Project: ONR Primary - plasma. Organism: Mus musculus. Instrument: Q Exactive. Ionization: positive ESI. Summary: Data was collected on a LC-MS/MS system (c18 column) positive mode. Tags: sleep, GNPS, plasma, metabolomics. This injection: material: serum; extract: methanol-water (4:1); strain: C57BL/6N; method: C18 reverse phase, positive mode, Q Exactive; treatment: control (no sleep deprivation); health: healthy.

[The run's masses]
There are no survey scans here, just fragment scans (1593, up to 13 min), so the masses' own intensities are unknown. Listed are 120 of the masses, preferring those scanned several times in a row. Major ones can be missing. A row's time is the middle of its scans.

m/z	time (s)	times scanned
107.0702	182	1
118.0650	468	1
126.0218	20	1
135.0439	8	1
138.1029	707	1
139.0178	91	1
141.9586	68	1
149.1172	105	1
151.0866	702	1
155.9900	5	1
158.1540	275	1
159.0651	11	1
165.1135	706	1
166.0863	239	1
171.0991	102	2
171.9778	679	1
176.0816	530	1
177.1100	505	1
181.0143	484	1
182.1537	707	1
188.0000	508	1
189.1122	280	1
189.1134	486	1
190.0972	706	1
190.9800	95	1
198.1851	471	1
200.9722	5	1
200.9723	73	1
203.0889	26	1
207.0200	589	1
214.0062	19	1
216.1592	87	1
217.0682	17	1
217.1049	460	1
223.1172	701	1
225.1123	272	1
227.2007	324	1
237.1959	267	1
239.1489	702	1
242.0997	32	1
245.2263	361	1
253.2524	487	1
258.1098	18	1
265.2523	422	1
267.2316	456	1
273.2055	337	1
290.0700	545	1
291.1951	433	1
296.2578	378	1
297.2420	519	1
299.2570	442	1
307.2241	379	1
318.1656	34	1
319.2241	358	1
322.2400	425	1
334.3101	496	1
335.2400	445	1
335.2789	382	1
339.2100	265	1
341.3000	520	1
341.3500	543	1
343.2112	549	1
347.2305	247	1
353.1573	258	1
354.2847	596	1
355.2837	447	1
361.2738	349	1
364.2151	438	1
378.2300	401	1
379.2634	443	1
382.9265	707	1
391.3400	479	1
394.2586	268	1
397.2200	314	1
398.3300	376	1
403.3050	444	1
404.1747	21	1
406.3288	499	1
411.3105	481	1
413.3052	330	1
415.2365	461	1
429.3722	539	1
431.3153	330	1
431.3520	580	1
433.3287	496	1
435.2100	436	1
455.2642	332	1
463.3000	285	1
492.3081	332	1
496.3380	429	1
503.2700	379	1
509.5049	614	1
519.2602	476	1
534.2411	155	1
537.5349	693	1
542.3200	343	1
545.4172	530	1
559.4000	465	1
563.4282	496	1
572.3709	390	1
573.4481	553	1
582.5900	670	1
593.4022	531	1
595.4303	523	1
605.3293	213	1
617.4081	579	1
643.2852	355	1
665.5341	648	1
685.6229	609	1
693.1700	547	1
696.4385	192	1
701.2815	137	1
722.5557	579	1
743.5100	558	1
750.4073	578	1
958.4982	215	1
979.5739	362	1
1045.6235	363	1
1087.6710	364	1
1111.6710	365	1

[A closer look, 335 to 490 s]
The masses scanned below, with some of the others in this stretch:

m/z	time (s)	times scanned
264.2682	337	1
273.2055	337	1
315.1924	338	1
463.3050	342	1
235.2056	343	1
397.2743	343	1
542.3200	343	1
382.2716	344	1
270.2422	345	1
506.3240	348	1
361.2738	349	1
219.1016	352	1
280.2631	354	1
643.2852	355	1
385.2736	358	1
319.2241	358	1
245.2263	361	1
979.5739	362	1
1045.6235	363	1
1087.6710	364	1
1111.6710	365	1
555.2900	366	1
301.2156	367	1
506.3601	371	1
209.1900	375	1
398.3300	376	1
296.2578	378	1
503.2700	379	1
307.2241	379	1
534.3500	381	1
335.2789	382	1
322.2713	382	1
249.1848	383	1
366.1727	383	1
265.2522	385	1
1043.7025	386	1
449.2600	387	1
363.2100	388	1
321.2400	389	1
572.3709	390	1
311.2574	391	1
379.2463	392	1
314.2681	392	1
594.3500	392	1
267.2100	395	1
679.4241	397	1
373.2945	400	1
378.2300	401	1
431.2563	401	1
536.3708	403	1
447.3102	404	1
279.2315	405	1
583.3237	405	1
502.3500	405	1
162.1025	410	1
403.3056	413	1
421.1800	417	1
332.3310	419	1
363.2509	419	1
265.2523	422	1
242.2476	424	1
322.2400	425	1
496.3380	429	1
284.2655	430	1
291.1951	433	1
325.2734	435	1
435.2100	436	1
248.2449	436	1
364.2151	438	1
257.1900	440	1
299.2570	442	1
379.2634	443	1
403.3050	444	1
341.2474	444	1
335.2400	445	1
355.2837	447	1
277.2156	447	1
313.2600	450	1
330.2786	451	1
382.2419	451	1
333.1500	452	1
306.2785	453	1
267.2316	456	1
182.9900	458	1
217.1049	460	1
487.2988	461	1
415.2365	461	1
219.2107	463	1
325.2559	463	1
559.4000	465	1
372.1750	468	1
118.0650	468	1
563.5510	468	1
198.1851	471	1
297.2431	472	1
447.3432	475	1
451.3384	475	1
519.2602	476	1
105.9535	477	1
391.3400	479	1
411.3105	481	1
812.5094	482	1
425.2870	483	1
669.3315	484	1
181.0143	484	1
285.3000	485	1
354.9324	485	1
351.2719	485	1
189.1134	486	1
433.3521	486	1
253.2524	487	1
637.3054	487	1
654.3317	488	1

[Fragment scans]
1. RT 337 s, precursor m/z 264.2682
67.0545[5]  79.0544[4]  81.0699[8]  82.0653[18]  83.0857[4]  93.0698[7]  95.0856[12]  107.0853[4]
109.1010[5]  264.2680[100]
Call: Composition C18H34N+; not identified further. Confidence 0.96.
Annotated peaks:
67.0545: C5H7+ (C13H27N lost)
79.0544: C6H7+ (C12H27N lost)
81.0699: C6H9+ (C12H25N lost)
82.0653: C5H8N+ (C13H26 lost)
83.0857: C6H11+ (C12H23N lost)
93.0698: C7H9+ (C11H25N lost)
95.0856: C7H11+ (C11H23N lost)
107.0853: C8H11+ (C10H23N lost)
109.1010: C8H13+ (C10H21N lost)
264.2680: precursor

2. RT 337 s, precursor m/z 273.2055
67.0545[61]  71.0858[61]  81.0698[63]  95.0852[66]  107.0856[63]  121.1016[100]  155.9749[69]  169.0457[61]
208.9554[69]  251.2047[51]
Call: Best ion formula, uncertain: C15H29O4+. Confidence 0.67.
Annotated peaks:
67.0545: C5H7+
71.0858: C5H11+
81.0698: C6H9+ (C9H20O4 lost)
95.0852: C7H11+ (C8H18O4 lost)
107.0856: C8H11+
121.1016: C9H13+

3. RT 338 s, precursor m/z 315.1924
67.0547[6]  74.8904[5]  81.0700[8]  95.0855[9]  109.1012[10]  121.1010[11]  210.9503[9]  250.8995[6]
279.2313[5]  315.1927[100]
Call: Composition C18H28NaO3+; not identified further. Another ion of the same compound would help confirm this. Confidence 0.94.
Annotated peaks:
67.0547: C5H7+
81.0700: C6H9+
95.0855: C7H11+
109.1012: C8H13+
121.1010: C9H13+ (C9H15NaO3 lost)
315.1927: precursor

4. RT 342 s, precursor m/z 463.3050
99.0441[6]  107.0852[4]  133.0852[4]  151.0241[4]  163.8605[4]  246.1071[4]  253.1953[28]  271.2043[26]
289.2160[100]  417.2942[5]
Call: C27H43O6+; most likely C27H42O6 as [M+H]+. No structure assigned. Confidence 0.97.
Annotated peaks:
99.0441: C5H7O2+
253.1953: C19H25+
289.2160: C19H29O2+ (C8H14O4 lost)

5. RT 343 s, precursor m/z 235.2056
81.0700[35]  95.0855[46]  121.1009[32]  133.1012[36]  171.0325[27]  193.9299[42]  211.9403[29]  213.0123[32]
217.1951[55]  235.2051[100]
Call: Composition C16H27O+; not identified further. Confidence 0.99.
Annotated peaks:
81.0700: C6H9+ (C10H18O lost)
95.0855: C7H11+ (C9H16O lost)
121.1009: C9H13+ (C7H14O lost)
133.1012: C10H13+ (C6H14O lost)
217.1951: C16H25+ (H2O lost)
235.2051: precursor

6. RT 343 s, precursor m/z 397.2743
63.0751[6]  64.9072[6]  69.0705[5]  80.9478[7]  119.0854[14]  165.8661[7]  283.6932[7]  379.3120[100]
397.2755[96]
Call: Low-mass fragments fit 119.0854 C9H11+, 69.0705 C5H9+. No confident formula. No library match.

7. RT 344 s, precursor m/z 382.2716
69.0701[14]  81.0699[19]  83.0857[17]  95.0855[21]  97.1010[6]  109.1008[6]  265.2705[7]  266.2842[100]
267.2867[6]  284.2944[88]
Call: [M+H]+ of C18H40NO5P. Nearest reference: SPBP 18:0;O2; the fit is partial.
Annotated peaks:
81.0699: C6H9+
95.0855: C7H11+
284.2944: C18H38NO+ (H3PO4 lost)

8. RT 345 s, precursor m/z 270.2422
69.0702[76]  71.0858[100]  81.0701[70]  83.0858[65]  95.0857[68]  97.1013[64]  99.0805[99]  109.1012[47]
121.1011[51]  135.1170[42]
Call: Composition C16H32NO2+; not identified further. Confidence 0.99.
Annotated peaks:
69.0702: C5H9+
71.0858: C5H11+ (C11H21NO2 lost)
81.0701: C6H9+ (C10H23NO2 lost)
83.0858: C6H11+ (C10H21NO2 lost)
95.0857: C7H11+ (C9H21NO2 lost)
97.1013: C7H13+ (C9H19NO2 lost)
99.0805: C6H11O+ (C10H21NO lost)
109.1012: C8H13+ (C8H19NO2 lost)
121.1011: C9H13+
135.1170: C10H15+

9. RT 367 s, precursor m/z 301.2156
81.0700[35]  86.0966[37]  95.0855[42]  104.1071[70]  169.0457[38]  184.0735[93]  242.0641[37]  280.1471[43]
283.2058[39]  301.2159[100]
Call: Neutral losses: H2O to 283.2058. Low-mass fragments fit 95.0855 C7H11+, 86.0966 C5H12N+, 81.0700 C6H9+. No confident formula. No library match.

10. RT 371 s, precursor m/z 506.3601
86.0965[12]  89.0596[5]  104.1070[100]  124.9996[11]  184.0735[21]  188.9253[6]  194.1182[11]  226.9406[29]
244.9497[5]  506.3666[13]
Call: Probably LPC O-18:2, C26H52NO6P, as [M+H]+. Confidence 0.74.
Annotated peaks:
86.0965: C5H12N+
104.1070: C5H14NO+
124.9996: C2H6O4P+
184.0735: C5H15NO4P+
194.1182: C11H16NO2+

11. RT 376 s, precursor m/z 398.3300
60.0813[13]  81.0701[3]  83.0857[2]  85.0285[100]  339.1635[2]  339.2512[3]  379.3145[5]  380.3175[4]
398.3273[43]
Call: Low-mass fragments fit 85.0285 C4H5O2+, 60.0813 C3H10N+. Possible markers: 85.0285 (the acylcarnitine marker). No confident formula. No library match.

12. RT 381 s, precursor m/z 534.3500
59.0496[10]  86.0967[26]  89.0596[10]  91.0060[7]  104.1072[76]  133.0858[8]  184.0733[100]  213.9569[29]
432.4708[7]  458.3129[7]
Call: Low-mass fragments fit 133.0858 C6H13O3+, 104.1072 C5H14NO+, 89.0596 C4H9O2+, 86.0967 C5H12N+, 59.0496 C3H7O+. Possible markers: 104.1072 (choline). No confident formula. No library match.

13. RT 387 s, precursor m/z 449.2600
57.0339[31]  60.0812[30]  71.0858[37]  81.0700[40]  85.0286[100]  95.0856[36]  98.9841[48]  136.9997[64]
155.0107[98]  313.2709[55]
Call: Low-mass fragments fit 95.0856 C7H11+, 85.0286 C4H5O2+, 81.0700 C6H9+, 71.0858 C5H11+, 60.0812 C3H10N+, 57.0339 C3H5O+. Possible markers: 85.0286 (the acylcarnitine marker). No confident formula. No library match.

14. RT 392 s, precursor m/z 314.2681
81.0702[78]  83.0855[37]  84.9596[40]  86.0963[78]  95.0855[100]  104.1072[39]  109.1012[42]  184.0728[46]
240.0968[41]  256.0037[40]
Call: Low-mass fragments fit 109.1012 C8H13+, 104.1072 C5H14NO+, 95.0855 C7H11+, 86.0963 C5H12N+, 83.0855 C6H11+, 81.0702 C6H9+. Possible markers: 104.1072 (choline). Candidate ion formulas, none certain: C18H36NO3+ 0.26. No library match.

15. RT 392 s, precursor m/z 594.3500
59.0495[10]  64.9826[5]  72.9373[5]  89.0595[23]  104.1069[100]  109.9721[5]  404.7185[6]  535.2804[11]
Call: A weak lead: LPC 22:4, C30H54NO7P, [M+Na]+. This scan alone may not settle the call. Confidence 0.53.
Annotated peaks:
59.0495: C3H7O+
104.1069: C5H14NO+
535.2804: C27H45NaO7P+ (C3H9N lost)

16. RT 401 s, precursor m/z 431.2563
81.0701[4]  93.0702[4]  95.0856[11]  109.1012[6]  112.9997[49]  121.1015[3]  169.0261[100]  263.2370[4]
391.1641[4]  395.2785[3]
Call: Low-mass fragments fit 109.1012 C8H13+, 95.0856 C7H11+. Candidate ion formulas, none certain: C22H40O6P+ 0.36. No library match.

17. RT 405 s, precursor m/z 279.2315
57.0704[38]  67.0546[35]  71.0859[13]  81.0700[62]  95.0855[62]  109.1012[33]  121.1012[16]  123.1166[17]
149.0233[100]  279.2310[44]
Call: Composition C18H31O2+; not identified further. Confidence 1.00. Likely class: Fatty Acyls.
Annotated peaks:
57.0704: C4H9+
67.0546: C5H7+
71.0859: C5H11+
81.0700: C6H9+ (C12H22O2 lost)
95.0855: C7H11+ (C11H20O2 lost)
109.1012: C8H13+ (C10H18O2 lost)
121.1012: C9H13+ (C9H18O2 lost)
123.1166: C9H15+ (C9H16O2 lost)
279.2310: precursor

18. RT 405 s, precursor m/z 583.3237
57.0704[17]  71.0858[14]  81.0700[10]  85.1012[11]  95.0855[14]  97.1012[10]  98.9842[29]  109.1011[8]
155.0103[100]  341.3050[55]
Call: Probably LPI 18:0, C27H53O12P, as [M+H-H2O]+. Confidence 0.85.
Annotated peaks:
57.0704: C4H9+
71.0858: C5H11+
81.0700: C6H9+
85.1012: C6H13+
95.0855: C7H11+
97.1012: C7H13+
98.9842: H4O4P+
109.1011: C8H13+
155.0103: C3H8O5P+
341.3050: C21H41O3+

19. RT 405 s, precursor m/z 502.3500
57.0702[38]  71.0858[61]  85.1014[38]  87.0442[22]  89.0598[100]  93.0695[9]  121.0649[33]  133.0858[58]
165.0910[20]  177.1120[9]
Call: Low-mass fragments fit 133.0858 C6H13O3+, 121.0649 C8H9O+, 93.0695 C7H9+, 89.0598 C4H9O2+, 87.0442 C4H7O2+, 85.1014 C6H13+, 71.0858 C5H11+, 57.0702 C4H9+. Possible markers: 133.0858 (polyethylene glycol unit), 89.0598 (polyethylene glycol unit). Candidate ion formulas, none certain: C23H53NO8P+ 0.10. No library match.

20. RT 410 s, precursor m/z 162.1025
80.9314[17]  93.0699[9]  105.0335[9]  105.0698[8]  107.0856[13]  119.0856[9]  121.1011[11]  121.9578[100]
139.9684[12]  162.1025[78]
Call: Best ion formula, uncertain: C9H12N3+. The call may need more than this one scan. Much of the strong signal is not assigned to this ion.

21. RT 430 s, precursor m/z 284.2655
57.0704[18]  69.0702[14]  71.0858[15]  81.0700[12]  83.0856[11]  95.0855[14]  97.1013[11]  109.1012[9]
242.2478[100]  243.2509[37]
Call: Low-mass fragments fit 83.0856 C6H11+, 81.0700 C6H9+, 71.0858 C5H11+, 69.0702 C5H9+, 57.0704 C4H9+. No confident formula. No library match.

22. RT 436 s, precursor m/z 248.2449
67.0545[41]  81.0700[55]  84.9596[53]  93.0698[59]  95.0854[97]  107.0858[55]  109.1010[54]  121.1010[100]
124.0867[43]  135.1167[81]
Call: Best ion formula, uncertain: C18H31+. The selected precursor is its M+1 isotope peak. Confidence 0.67.

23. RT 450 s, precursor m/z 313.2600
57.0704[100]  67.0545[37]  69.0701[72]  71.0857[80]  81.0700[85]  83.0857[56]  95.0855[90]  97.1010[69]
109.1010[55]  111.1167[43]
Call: Low-mass fragments fit 111.1167 C8H15+, 109.1010 C8H13+, 97.1010 C7H13+, 95.0855 C7H11+, 83.0857 C6H11+, 81.0700 C6H9+, 71.0857 C5H11+, 69.0701 C5H9+, 67.0545 C5H7+, 57.0704 C4H9+. Candidate ion formulas, none certain: C16H33N4O2+ 0.24. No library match.

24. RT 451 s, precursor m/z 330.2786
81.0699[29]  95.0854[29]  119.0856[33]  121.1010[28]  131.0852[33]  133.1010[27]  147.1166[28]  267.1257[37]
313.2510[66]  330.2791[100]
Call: Composition C22H36NO+; not identified further. Confidence 0.99.
Annotated peaks:
81.0699: C6H9+
95.0854: C7H11+
119.0856: C9H11+
121.1010: C9H13+
131.0852: C10H11+ (C12H25NO lost)
133.1010: C10H13+ (C12H23NO lost)
147.1166: C11H15+ (C11H21NO lost)
330.2791: precursor

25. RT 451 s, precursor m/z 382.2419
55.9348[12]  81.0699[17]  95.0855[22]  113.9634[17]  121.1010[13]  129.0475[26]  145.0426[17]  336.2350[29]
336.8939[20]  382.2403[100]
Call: Low-mass fragments fit 121.1010 C9H13+, 95.0855 C7H11+, 81.0699 C6H9+. No confident formula. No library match.

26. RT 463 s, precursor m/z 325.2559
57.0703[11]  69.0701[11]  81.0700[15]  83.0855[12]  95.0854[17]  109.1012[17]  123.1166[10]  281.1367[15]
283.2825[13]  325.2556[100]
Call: Candidate ion formulas, none certain: C20H37OS+ 0.61. If C20H37OS+: peaks explained: 123.1166 C9H15+, 109.1012 C8H13+, 95.0854 C7H11+, 83.0855 C6H11+, 81.0700 C6H9+, 69.0701 C5H9+, 57.0703 C4H9+. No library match.

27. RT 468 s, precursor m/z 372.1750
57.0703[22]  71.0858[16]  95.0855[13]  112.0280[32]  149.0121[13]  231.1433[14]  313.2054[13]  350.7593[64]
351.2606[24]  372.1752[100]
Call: Low-mass fragments fit 95.0855 C7H11+, 71.0858 C5H11+, 57.0703 C4H9+. No confident formula. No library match.

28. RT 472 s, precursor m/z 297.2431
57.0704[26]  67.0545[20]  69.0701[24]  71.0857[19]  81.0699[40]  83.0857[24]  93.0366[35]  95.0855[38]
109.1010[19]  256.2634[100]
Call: Composition C18H33O3+; not identified further. Confidence 1.00.
Annotated peaks:
57.0704: C4H9+
67.0545: C5H7+
69.0701: C5H9+
71.0857: C5H11+
81.0699: C6H9+
83.0857: C6H11+
95.0855: C7H11+
109.1010: C8H13+ (C10H20O3 lost)

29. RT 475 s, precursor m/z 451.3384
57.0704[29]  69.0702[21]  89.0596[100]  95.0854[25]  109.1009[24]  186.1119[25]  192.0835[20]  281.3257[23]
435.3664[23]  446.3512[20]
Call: Low-mass fragments fit 109.1009 C8H13+, 95.0854 C7H11+, 89.0596 C4H9O2+, 69.0702 C5H9+, 57.0704 C4H9+. Possible markers: 89.0596 (polyethylene glycol unit). No confident formula. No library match.

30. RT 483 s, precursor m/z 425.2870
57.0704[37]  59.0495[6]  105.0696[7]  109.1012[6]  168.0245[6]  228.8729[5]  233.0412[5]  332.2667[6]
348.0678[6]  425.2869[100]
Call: [M+Na]+ of C22H42O6, probably Triethylene glycol bis(2-ethylhexanoate), CCCCC(CC)C(=O)OCCOCCOCCOC(=O)C(CC)CCCC. Another ion of the same compound would help confirm this. Confidence 0.80.
Annotated peaks:
57.0704: C4H9+ (piece *CCCC)
59.0495: C3H7O+
105.0696: C8H9+
109.1012: C8H13+
425.2869: precursor

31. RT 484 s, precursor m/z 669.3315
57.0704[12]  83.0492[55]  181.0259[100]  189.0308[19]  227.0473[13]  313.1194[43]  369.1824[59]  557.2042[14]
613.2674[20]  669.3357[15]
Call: C34H55O9P2+; most likely C34H54O9P2 as [M+H]+. No structure assigned. Confidence 0.84.
Annotated peaks:
57.0704: C4H9+
83.0492: C5H7O+
181.0259: C5H10O5P+
189.0308: C7H10O4P+
227.0473: C10H12O4P+
313.1194: C15H22O5P+
369.1824: C19H30O5P+
557.2042: C26H39O9P2+ (C8H16 lost)
613.2674: C30H47O9P2+ (C4H8 lost)
669.3357: precursor
Chance of each structure for C34H54O9P2 [M+H]+:
COP(=O)(OCC1(CO)COP(=O)(Oc2ccc(C(C)(C)C)cc2C(C)(C)C)OC1)Oc1ccc(C(C)(C)C)cc1C(C)(C)C (in silico): 19%
not listed: 81%

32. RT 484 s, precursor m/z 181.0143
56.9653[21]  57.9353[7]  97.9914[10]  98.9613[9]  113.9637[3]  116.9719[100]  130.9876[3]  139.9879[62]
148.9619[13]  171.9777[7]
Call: Reads as inorganic or metal-containing ion. Confidence 0.80.

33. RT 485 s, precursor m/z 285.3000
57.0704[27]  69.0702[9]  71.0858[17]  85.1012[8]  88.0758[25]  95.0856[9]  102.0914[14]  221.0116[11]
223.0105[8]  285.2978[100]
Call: Low-mass fragments fit 85.1012 C6H13+, 71.0858 C5H11+, 69.0702 C5H9+, 57.0704 C4H9+. No confident formula. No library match.

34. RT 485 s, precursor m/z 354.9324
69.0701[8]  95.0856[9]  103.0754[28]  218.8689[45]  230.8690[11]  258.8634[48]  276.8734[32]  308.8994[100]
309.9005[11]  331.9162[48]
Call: Reads as inorganic or metal-containing ion. Confidence 0.80.

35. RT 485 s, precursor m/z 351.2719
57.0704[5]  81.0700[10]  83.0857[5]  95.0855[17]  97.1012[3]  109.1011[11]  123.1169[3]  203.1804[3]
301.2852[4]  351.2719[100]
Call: Low-mass fragments fit 123.1169 C9H15+, 109.1011 C8H13+, 97.1012 C7H13+, 95.0855 C7H11+, 83.0857 C6H11+, 81.0700 C6H9+, 57.0704 C4H9+. No confident formula. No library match.

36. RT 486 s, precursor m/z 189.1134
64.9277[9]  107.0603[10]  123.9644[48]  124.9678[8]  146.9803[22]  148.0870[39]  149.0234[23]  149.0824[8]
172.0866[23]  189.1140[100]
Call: Best ion formula, uncertain: C10H13N4+. May be an in-source fragment.

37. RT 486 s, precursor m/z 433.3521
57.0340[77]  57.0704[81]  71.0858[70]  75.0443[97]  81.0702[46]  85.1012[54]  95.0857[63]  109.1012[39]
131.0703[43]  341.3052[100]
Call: Tentatively 3-(2,3-Dihydroxypropoxy)-2-hydroxypropyl stearate, CCCCCCCCCCCCCCCCCC(=O)OCC(O)COCC(O)CO or a related isomer (C24H48O6, [M+H]+). Confidence 0.59. Likely class: Glycerolipids.
Annotated peaks:
57.0340: C3H5O+
57.0704: C4H9+
71.0858: C5H11+
75.0443: C3H7O2+
81.0702: C6H9+
85.1012: C6H13+
95.0857: C7H11+
109.1012: C8H13+
131.0703: C6H11O3+
341.3052: C21H41O3+ (C3H8O3 lost)

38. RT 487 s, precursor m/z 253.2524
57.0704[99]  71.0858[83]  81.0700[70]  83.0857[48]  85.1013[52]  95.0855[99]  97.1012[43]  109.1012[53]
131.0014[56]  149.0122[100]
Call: Composition C17H33O+; not identified further. Confidence 1.00.
Annotated peaks:
57.0704: C4H9+ (C13H24O lost)
71.0858: C5H11+ (C12H22O lost)
81.0700: C6H9+ (C11H24O lost)
83.0857: C6H11+ (C11H22O lost)
85.1013: C6H13+ (C11H20O lost)
95.0855: C7H11+ (C10H22O lost)
97.1012: C7H13+ (C10H20O lost)
109.1012: C8H13+ (C9H20O lost)
Chance of each structure for C17H34O2 [M+H-H2O]+:
4-hydroxyheptadecan-6-one, CCCCCCCCCCCC(=O)CC(O)CCC: 16%
2-hydroxyheptadecan-4-one, CCCCCCCCCCCCCC(=O)CC(C)O: 12%
not listed: 72%

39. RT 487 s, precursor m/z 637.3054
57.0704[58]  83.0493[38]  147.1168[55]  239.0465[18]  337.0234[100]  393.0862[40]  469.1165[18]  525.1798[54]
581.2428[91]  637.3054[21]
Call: Best ion formula, uncertain: C33H51O8P2+. Confidence 0.66.
Annotated peaks:
57.0704: C4H9+
83.0493: C5H7O+
147.1168: C11H15+
239.0465: C11H12O4P+
337.0234: C11H15O8P2+
393.0862: C15H23O8P2+
469.1165: C21H27O8P2+ (C12H24 lost)
525.1798: C25H35O8P2+ (C8H16 lost)
581.2428: C29H43O8P2+ (C4H8 lost)
637.3054: precursor
Chance of each structure for C33H50O8P2 [M+H]+:
CC(C)(C)c1ccc(OP2(=O)OCC3(CO2)COP(=O)(Oc2ccc(C(C)(C)C)cc2C(C)(C)C)OC3)c(C(C)(C)C)c1: 49%
not listed: 51%

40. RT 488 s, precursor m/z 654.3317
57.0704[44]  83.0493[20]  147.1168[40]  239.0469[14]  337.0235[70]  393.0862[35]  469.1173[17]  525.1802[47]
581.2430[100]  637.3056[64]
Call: Tentatively CC(C)(C)c1ccc(OP2(=O)OCC3(CO2)COP(=O)(Oc2ccc(C(C)(C)C)cc2C(C)(C)C)OC3)c(C(C)(C)C)c1 (C33H50O8P2, [M+NH4]+). Confidence 0.64.
Annotated peaks:
57.0704: C4H9+
83.0493: C5H7O+
147.1168: C11H15+
239.0469: C11H12O4P+
337.0235: C11H15O8P2+
393.0862: C15H23O8P2+
469.1173: C21H27O8P2+ (C12H27N lost)
525.1802: C25H35O8P2+ (C8H19N lost)
581.2430: C29H43O8P2+ (C4H11N lost)
637.3056: C33H51O8P2+ (NH3 lost)
Chance of each structure for C33H50O8P2 [M+NH4]+:
CC(C)(C)c1ccc(OP2(=O)OCC3(CO2)COP(=O)(Oc2ccc(C(C)(C)C)cc2C(C)(C)C)OC3)c(C(C)(C)C)c1: 64%
not listed: 36%

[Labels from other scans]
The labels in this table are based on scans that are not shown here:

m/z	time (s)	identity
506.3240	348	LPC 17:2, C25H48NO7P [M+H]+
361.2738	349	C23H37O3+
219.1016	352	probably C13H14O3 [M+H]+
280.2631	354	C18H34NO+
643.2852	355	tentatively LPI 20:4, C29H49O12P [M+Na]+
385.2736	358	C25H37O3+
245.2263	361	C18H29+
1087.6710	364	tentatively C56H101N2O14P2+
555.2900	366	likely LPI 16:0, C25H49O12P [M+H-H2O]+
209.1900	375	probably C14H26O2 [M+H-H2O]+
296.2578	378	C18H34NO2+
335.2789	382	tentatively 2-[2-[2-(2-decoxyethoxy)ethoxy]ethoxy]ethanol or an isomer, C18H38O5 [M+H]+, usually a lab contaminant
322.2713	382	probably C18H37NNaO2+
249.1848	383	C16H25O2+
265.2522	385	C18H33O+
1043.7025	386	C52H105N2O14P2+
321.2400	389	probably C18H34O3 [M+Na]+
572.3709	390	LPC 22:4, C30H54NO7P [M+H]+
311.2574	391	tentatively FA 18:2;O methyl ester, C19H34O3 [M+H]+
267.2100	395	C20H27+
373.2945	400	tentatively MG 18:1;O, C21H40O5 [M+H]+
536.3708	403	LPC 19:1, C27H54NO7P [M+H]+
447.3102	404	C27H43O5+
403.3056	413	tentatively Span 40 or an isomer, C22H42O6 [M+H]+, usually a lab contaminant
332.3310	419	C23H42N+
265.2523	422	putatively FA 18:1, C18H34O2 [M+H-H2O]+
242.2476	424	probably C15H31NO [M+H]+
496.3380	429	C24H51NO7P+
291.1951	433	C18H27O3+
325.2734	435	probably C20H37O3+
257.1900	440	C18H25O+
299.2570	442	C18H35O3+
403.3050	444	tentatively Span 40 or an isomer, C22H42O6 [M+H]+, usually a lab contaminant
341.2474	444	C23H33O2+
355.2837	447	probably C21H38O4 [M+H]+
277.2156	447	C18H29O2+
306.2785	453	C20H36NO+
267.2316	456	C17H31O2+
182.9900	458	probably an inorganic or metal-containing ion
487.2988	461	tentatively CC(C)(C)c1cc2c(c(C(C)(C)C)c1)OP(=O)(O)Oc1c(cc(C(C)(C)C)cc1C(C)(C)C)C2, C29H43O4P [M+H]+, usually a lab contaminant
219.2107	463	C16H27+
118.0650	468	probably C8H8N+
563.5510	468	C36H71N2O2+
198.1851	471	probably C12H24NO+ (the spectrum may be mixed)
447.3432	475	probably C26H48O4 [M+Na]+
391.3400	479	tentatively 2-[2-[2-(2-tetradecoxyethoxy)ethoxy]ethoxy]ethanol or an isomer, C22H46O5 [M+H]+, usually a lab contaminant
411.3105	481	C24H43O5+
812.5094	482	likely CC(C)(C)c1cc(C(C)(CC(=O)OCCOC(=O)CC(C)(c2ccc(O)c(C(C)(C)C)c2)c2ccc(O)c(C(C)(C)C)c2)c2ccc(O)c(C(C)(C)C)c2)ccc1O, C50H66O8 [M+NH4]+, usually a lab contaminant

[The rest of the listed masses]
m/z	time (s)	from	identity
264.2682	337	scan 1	C18H34N+
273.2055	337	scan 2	tentatively C15H29O4+
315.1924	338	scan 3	probably C18H28NaO3+
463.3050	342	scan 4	probably C27H42O6 [M+H]+
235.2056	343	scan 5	C16H27O+
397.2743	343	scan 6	unlabelled
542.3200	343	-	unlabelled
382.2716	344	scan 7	tentatively SPBP 18:0;O2 or an isomer, C18H40NO5P [M+H]+
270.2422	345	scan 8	C16H32NO2+
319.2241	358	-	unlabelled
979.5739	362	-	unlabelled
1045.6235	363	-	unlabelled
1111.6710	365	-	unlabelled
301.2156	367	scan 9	unlabelled
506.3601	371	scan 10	likely LPC O-18:2, C26H52NO6P [M+H]+
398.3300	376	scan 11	unlabelled
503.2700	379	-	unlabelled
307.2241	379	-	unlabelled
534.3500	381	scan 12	unlabelled
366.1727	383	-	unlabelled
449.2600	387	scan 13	unlabelled
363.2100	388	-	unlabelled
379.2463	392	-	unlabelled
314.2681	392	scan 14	unlabelled
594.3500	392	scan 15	tentatively LPC 22:4, C30H54NO7P [M+Na]+
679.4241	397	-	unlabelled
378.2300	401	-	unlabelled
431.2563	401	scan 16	unlabelled
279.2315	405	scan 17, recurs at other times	C18H31O2+ (perhaps background, or a peak's tail)
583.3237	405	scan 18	likely LPI 18:0, C27H53O12P [M+H-H2O]+
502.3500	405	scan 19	unlabelled
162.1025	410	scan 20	tentatively C9H12N3+ (the spectrum may be mixed)
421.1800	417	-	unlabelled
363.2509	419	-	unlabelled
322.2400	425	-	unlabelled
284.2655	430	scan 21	unlabelled
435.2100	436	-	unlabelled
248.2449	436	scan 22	perhaps an isotope peak of C18H31+
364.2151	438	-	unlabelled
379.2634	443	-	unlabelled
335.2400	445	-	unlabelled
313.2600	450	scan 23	unlabelled
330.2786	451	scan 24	C22H36NO+
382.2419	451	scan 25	unlabelled
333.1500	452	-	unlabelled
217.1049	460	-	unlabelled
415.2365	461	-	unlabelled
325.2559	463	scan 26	unlabelled
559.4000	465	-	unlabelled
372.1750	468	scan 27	unlabelled
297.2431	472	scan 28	C18H33O3+
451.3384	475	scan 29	unlabelled
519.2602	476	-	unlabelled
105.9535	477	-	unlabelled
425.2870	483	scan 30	likely Triethylene glycol bis(2-ethylhexanoate), C22H42O6 [M+Na]+, usually a lab contaminant
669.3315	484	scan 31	probably C34H54O9P2 [M+H]+
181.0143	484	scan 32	probably an inorganic or metal-containing ion
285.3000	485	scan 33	unlabelled
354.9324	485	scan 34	probably an inorganic or metal-containing ion
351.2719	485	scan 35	unlabelled
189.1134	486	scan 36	tentatively C10H13N4+
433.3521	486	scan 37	tentatively 3-(2,3-Dihydroxypropoxy)-2-hydroxypropyl stearate or an isomer, C24H48O6 [M+H]+, usually a lab contaminant
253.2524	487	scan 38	C17H33O+
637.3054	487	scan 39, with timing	probably [M+H]+ of the molecule that gives 654.3317 (C33H50O8P2), usually a lab contaminant
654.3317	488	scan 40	tentatively CC(C)(C)c1ccc(OP2(=O)OCC3(CO2)COP(=O)(Oc2ccc(C(C)(C)C)cc2C(C)(C)C)OC3)c(C(C)(C)C)c1, C33H50O8P2 [M+NH4]+, usually a lab contaminant

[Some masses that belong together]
- At 488 s, 2 masses probably come from one molecule, tentatively CC(C)(C)c1ccc(OP2(=O)OCC3(CO2)COP(=O)(Oc2ccc(C(C)(C)C)cc2C(C)(C)C)OC3)c(C(C)(C)C)c1 (C33H50O8P2), usually a lab contaminant: 654.3317 [M+NH4]+ and 637.3054 [M+H]+.